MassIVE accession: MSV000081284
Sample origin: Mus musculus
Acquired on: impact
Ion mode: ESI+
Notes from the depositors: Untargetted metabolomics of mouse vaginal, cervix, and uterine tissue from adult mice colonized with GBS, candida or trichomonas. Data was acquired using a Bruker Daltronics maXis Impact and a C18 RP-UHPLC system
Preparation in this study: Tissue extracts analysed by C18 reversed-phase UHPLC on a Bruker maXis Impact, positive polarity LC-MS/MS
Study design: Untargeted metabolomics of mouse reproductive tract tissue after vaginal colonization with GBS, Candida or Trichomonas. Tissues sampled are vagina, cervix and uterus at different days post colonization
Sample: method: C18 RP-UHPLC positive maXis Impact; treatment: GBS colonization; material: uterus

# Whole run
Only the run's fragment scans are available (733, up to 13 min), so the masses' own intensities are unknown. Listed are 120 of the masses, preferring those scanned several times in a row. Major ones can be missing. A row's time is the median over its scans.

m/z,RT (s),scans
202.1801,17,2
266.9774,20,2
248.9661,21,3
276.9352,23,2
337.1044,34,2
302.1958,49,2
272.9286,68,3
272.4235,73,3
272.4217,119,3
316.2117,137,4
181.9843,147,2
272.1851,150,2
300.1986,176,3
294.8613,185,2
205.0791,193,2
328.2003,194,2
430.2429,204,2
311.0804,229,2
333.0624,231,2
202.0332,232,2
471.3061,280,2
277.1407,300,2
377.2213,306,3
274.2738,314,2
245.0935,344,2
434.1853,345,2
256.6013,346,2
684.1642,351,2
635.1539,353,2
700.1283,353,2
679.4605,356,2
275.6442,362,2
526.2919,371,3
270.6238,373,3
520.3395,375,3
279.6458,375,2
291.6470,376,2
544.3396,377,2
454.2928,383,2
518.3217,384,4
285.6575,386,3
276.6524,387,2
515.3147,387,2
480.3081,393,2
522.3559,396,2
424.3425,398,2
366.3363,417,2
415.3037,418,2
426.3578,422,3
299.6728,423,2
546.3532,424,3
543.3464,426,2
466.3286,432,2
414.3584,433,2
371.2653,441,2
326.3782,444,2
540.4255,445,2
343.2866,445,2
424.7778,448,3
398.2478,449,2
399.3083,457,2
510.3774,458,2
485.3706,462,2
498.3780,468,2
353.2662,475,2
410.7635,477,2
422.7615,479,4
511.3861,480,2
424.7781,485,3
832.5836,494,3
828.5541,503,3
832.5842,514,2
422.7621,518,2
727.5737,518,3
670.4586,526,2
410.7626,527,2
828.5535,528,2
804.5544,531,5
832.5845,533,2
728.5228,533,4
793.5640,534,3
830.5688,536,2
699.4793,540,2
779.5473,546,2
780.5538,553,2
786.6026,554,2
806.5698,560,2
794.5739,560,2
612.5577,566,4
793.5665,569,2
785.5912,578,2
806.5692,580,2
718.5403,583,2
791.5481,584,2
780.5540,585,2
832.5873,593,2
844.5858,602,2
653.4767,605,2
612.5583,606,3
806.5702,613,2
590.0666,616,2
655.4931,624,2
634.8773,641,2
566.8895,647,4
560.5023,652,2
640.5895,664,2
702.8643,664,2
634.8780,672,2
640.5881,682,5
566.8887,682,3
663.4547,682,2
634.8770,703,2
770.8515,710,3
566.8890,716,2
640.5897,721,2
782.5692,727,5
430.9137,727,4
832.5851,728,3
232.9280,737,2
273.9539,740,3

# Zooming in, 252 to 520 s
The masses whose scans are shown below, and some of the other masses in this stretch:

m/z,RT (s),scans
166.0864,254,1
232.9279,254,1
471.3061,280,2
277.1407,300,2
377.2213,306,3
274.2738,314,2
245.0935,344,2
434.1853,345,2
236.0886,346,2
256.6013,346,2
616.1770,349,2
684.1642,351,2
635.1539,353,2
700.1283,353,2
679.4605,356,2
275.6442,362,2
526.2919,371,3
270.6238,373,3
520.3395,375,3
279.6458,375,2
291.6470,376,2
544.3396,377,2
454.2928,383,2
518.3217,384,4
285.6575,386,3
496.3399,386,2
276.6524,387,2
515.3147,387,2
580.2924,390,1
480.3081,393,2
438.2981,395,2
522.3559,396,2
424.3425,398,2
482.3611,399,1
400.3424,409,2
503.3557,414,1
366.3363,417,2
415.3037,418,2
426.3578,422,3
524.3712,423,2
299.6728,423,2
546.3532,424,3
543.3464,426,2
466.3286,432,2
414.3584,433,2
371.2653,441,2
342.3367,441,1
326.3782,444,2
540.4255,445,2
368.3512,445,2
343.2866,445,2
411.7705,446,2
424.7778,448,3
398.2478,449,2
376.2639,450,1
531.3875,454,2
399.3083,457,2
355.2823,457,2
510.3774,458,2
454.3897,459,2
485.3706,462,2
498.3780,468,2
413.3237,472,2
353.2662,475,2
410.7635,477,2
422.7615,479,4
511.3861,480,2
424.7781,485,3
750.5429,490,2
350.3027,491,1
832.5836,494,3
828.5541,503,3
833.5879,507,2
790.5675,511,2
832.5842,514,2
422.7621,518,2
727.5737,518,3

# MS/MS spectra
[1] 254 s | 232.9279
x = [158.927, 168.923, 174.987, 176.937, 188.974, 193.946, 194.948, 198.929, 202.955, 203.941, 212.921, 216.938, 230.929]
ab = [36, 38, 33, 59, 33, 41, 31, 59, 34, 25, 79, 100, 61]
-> Likely inorganic or metal-containing ion.

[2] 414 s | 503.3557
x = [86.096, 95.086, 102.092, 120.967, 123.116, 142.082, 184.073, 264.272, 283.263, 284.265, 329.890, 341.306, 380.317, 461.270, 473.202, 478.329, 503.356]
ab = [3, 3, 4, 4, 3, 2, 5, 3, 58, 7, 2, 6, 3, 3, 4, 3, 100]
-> Unassigned.

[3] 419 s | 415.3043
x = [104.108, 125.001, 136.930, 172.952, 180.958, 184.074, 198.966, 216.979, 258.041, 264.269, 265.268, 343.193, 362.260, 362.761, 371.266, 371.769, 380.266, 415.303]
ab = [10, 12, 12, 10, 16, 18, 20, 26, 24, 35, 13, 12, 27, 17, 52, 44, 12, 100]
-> Losses from the precursor: H2O + NH3 to 380.266.

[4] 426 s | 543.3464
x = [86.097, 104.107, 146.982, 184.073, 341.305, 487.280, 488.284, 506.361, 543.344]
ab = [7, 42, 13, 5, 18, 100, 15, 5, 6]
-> No confident match or formula.

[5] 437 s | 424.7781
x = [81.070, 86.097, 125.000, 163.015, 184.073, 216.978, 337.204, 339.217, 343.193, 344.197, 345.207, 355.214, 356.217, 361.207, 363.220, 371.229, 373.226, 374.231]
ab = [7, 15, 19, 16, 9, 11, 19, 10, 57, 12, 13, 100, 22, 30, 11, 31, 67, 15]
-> Not annotated.

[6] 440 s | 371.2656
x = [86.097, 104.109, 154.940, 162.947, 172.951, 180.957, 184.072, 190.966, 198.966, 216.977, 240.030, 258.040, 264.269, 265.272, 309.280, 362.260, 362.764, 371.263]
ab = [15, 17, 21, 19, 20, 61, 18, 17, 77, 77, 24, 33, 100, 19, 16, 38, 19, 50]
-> No annotation.

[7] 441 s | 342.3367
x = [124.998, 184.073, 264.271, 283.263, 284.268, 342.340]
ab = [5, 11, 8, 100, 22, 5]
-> Composition C21H44NO2+; not identified further. This scan alone may not settle the call.
Assigned peaks:
342.340 = C21H44NO2+ precursor
283.263 = C18H35O2+ (loss of C3H9N)

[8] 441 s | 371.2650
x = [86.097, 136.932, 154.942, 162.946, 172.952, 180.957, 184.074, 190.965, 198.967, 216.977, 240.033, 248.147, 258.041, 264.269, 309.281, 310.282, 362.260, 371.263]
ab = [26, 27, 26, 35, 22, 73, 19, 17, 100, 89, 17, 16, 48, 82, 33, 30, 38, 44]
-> No annotation.

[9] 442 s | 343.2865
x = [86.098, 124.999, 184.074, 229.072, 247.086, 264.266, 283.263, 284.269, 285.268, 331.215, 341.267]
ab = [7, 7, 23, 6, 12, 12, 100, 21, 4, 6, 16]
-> Ion formula probably C20H39O4+.
Assigned peaks:
283.263 = C18H35O2+ (loss of C2H4O2)
Candidates for C20H38O4 [M+H]+, with the chance of each:
18% 2-acetyloxyethyl hexadecanoate, CCCCCCCCCCCCCCCC(=O)OCCOC(C)=O (in silico)
82% not listed

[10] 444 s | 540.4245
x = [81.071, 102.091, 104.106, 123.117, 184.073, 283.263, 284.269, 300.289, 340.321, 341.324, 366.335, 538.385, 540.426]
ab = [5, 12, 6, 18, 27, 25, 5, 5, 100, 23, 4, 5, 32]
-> C31H58NO6+; most likely C31H57NO6 as [M+H]+. No structure assigned. This scan alone may not settle the call.
Assigned peaks:
540.426 = C31H58NO6+ precursor
366.335 = C23H44NO2+
340.321 = C21H42NO2+
300.289 = C18H38NO2+
283.263 = C18H35O2+
123.117 = C9H15+
104.106 = C5H14NO+
102.091 = C5H12NO+
Candidates for C31H57NO6 [M+H]+, with the chance of each:
18% CCCCCCCCCCCCCCCC(=O)OCCN1C(C)(C)CC(OC(=O)CCC(=O)O)CC1(C)C (in silico)
82% not listed

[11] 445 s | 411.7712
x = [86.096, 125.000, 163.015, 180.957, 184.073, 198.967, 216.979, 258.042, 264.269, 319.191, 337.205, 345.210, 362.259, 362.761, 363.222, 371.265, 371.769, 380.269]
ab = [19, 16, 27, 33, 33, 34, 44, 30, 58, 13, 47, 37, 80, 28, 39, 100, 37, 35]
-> Unassigned.

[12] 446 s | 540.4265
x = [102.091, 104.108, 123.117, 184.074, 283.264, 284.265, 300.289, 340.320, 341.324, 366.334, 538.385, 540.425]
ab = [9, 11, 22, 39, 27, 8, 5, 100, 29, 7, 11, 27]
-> No confident match or formula.

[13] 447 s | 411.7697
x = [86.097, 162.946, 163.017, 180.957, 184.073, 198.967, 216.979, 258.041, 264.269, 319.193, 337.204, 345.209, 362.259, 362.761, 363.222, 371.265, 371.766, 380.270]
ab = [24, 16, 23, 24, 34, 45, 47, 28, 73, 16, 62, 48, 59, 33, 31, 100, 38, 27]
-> Not annotated.

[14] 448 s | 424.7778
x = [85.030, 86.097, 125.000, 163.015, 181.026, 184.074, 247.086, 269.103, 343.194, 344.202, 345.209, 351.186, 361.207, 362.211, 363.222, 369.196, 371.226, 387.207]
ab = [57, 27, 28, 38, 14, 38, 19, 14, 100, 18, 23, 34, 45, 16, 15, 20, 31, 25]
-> Not annotated.

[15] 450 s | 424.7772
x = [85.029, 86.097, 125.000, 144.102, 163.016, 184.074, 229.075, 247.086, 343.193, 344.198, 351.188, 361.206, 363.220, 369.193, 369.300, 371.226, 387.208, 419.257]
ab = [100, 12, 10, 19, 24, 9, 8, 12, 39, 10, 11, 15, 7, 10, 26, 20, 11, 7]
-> Not annotated.

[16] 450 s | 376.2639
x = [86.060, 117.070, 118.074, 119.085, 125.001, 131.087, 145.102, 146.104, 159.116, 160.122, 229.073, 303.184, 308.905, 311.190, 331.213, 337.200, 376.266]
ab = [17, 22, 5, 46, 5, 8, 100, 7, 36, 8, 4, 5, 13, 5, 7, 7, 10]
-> Composition C26H34NO+; not identified further. This scan alone may not settle the call.
Assigned peaks:
376.266 = C26H34NO+ precursor
159.116 = C12H15+
145.102 = C11H13+
119.085 = C9H11+
117.070 = C9H9+
86.060 = C4H8NO+

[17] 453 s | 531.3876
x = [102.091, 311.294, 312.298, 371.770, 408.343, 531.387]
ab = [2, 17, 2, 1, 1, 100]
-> C27H56NaO8+; most likely C27H56O8 as [M+Na]+. No structure assigned. Likely class: Organooxygen compounds. This ion alone may not settle the call.
Assigned peaks:
531.387 = C27H56NaO8+ precursor
311.294 = C20H39O2+

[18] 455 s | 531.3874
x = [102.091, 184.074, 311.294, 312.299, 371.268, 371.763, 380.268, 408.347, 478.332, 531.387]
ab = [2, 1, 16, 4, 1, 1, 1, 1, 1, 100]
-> C27H56NaO8+; most likely C27H56O8 as [M+Na]+. No structure assigned. Likely class: Organooxygen compounds. This ion alone may not settle the call.
Assigned peaks:
531.387 = C27H56NaO8+ precursor
311.294 = C20H39O2+

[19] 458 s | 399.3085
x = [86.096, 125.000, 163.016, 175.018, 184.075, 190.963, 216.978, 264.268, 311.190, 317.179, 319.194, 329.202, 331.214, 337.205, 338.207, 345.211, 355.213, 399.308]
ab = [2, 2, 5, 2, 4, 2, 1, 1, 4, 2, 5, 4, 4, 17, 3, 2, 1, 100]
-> Not annotated.

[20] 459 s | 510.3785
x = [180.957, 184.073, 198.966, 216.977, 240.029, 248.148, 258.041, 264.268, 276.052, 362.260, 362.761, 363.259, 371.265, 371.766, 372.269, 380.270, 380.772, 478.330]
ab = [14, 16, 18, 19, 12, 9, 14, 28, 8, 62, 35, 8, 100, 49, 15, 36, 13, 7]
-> Ion formula probably C29H52NO6+. This spectrum alone may not be enough to confirm it.
Assigned peaks:
380.270 = C26H36O2+•
362.260 = C26H34O+•
264.268 = C18H34N+

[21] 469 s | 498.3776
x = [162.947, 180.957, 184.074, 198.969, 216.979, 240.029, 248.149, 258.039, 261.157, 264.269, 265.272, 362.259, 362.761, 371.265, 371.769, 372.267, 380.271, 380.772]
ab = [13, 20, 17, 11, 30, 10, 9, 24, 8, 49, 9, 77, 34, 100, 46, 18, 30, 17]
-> Not annotated.

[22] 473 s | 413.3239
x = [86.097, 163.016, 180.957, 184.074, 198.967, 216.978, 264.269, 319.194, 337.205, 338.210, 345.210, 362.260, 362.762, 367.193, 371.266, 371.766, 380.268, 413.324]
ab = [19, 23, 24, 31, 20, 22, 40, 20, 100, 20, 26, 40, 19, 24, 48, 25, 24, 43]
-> Unassigned.

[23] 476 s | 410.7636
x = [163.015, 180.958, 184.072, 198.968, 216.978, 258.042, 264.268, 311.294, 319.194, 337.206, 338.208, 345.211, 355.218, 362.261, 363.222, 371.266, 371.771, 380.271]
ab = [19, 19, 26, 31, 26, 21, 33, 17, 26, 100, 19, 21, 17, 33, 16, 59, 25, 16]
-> Unassigned.

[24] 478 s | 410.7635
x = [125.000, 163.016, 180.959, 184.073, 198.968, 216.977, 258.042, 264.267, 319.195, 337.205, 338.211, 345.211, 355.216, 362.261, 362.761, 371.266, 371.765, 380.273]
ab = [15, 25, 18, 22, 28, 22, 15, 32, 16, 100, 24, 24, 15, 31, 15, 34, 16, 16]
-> Losses from the precursor: CH4S to 362.761.

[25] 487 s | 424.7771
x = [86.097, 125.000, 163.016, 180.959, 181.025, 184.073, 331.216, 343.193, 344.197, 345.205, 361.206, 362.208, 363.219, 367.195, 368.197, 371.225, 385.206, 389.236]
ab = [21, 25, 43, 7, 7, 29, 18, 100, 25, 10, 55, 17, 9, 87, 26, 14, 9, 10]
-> Unassigned.

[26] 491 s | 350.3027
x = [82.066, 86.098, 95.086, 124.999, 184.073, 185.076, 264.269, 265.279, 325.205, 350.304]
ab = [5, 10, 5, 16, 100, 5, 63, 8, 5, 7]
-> No confident match or formula.

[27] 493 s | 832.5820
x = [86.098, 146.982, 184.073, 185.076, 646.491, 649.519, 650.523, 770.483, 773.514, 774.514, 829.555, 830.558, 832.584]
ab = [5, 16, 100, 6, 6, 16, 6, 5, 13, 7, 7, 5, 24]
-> Ion formula probably C46H84NNaO8P+.
Assigned peaks:
832.584 = C46H84NNaO8P+ precursor
146.982 = C2H5NaO4P+

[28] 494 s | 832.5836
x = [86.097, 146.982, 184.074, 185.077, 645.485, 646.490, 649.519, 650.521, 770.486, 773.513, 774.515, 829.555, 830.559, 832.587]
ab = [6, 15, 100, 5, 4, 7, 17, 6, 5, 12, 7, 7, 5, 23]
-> Ion formula probably C46H84NNaO8P+.
Assigned peaks:
832.587 = C46H84NNaO8P+ precursor
773.513 = C43H75NaO8P+ (loss of C3H9N)
146.982 = C2H5NaO4P+
86.097 = C5H12N+

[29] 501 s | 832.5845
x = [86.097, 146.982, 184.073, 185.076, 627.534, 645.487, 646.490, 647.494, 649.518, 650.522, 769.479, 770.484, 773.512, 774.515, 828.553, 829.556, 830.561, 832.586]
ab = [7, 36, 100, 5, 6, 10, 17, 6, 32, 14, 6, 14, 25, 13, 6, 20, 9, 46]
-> Ion formula probably C46H84NNaO8P+. Likely class: Glycerophospholipids.
Assigned peaks:
832.586 = C46H84NNaO8P+ precursor
774.515 = C43H76NaO8P+•
773.512 = C43H75NaO8P+ (loss of C3H9N)
146.982 = C2H5NaO4P+
86.097 = C5H12N+

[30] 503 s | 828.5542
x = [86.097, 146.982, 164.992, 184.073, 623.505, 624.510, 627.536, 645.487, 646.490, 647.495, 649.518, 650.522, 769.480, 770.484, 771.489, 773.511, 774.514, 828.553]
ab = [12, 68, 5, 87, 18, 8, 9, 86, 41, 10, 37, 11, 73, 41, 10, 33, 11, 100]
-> Composition C46H80NNaO8P+; not identified further. This scan alone may not settle the call.
Assigned peaks:
828.553 = C46H80NNaO8P+ precursor
770.484 = C43H72NaO8P+•
769.480 = C43H71NaO8P+ (loss of C3H9N)
164.992 = C2H7NaO5P+
146.982 = C2H5NaO4P+
86.097 = C5H12N+

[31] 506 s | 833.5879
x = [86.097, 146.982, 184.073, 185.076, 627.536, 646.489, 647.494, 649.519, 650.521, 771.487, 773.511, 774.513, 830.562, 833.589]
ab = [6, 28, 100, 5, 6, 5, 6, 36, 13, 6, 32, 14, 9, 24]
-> Ion formula probably C46H84NNaO8P+. What was isolated is the M+1 isotope of that ion.

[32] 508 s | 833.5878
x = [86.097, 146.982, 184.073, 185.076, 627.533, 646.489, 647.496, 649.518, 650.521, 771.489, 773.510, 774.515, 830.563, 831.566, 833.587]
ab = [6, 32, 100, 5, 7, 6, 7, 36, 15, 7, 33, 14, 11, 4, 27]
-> Probably PC 40:7, C48H82NO8P, as [M+H]+. What was isolated is the M+1 isotope of that ion.

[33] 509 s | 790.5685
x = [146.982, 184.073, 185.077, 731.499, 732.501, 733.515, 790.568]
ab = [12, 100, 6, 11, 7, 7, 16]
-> Ion formula probably C44H82NNaO7P+.
Assigned peaks:
790.568 = C44H82NNaO7P+ precursor
733.515 = C41H75NaO7P+ (loss of C3H7N)
731.499 = C41H73NaO7P+ (loss of C3H9N)
146.982 = C2H5NaO4P+

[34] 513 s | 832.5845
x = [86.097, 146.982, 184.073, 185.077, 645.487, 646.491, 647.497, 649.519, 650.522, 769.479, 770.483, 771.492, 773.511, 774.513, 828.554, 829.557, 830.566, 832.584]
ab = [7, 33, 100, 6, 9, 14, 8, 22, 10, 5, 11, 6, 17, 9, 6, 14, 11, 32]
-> Ion formula probably C46H84NNaO8P+.
Assigned peaks:
832.584 = C46H84NNaO8P+ precursor
773.511 = C43H75NaO8P+ (loss of C3H9N)
146.982 = C2H5NaO4P+
86.097 = C5H12N+

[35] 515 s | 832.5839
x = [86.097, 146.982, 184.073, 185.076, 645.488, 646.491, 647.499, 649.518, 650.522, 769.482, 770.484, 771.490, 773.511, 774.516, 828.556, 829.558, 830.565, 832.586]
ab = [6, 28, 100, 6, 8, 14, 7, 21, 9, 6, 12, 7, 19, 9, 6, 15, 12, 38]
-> Ion formula probably C46H84NNaO8P+.
Assigned peaks:
832.586 = C46H84NNaO8P+ precursor
773.511 = C43H75NaO8P+ (loss of C3H9N)
146.982 = C2H5NaO4P+
86.097 = C5H12N+

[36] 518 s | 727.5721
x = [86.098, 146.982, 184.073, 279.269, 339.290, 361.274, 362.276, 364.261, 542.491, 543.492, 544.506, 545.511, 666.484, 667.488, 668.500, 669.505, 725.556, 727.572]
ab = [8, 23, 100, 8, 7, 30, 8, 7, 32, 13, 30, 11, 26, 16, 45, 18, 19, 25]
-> Ion formula probably C39H81N2NaO6P+.
Assigned peaks:
727.572 = C39H81N2NaO6P+ precursor
668.500 = C36H72NNaO6P+ (loss of C3H9N)
544.506 = C34H67NNaO2+
279.269 = C19H35O+
146.982 = C2H5NaO4P+

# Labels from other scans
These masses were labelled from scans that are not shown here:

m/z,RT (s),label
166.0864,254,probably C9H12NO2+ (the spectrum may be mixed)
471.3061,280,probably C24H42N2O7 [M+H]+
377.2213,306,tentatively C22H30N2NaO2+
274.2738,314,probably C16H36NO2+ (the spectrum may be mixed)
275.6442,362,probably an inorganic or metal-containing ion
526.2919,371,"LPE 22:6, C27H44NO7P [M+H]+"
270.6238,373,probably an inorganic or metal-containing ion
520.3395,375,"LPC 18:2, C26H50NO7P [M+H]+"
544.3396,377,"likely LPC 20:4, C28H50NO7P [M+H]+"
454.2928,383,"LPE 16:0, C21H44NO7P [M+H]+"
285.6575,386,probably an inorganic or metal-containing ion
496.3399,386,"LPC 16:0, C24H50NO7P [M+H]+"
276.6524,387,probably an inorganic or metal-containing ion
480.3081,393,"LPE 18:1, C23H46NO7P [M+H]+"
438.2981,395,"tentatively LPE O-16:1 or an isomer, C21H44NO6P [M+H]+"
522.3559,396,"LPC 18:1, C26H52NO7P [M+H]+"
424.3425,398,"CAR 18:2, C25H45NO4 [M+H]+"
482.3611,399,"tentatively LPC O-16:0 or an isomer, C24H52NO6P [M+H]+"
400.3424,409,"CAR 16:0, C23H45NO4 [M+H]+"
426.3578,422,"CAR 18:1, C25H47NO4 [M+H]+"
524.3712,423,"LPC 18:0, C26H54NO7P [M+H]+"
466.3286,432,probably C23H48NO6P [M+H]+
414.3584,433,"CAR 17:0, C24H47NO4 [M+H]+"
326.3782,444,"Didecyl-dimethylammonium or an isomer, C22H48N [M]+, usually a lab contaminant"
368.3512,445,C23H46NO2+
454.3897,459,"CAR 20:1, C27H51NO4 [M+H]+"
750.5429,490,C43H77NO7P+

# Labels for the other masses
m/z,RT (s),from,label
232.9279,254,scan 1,probably an inorganic or metal-containing ion
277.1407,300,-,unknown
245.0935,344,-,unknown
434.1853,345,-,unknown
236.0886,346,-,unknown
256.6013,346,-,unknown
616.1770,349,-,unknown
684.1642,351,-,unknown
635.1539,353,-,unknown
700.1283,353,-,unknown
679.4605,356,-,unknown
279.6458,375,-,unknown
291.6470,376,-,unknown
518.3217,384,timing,probably [M+Na]+ of the molecule that gives 496.3399 (LPC 16:0)
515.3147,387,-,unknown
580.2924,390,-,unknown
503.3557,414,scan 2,unknown
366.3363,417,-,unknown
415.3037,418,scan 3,unknown
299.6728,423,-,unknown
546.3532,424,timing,probably [M+Na]+ of the molecule that gives 524.3712 (LPC 18:0)
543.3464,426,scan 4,unknown
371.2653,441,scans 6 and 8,unknown
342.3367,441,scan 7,probably C21H44NO2+
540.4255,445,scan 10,probably C31H57NO6 [M+H]+
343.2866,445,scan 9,tentatively C20H39O4+
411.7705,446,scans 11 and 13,unknown
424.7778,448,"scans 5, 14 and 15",unknown
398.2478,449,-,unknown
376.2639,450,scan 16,probably C26H34NO+
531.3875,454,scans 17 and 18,probably C27H56O8 [M+Na]+
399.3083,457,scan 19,unknown
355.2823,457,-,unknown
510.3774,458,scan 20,tentatively C29H52NO6+
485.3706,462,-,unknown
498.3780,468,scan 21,unknown
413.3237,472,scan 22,unknown
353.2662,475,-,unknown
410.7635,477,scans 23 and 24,unknown
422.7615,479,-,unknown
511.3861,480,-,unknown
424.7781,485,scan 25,unknown
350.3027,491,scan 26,unknown
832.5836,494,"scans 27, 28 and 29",tentatively C46H84NNaO8P+
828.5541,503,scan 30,probably C46H80NNaO8P+
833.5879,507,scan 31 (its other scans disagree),perhaps an isotope peak of C46H84NNaO8P+
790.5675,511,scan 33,tentatively C44H82NNaO7P+
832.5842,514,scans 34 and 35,tentatively C46H84NNaO8P+
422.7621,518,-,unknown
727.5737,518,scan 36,tentatively C39H81N2NaO6P+

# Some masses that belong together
- At 386 s, 2 masses probably come from one molecule, LPC 16:0 (C24H50NO7P): 496.3399 [M+H]+ and 518.3217 [M+Na]+.
- At 423 s, 2 masses probably come from one molecule, LPC 18:0 (C26H54NO7P): 524.3712 [M+H]+ and 546.3532 [M+Na]+.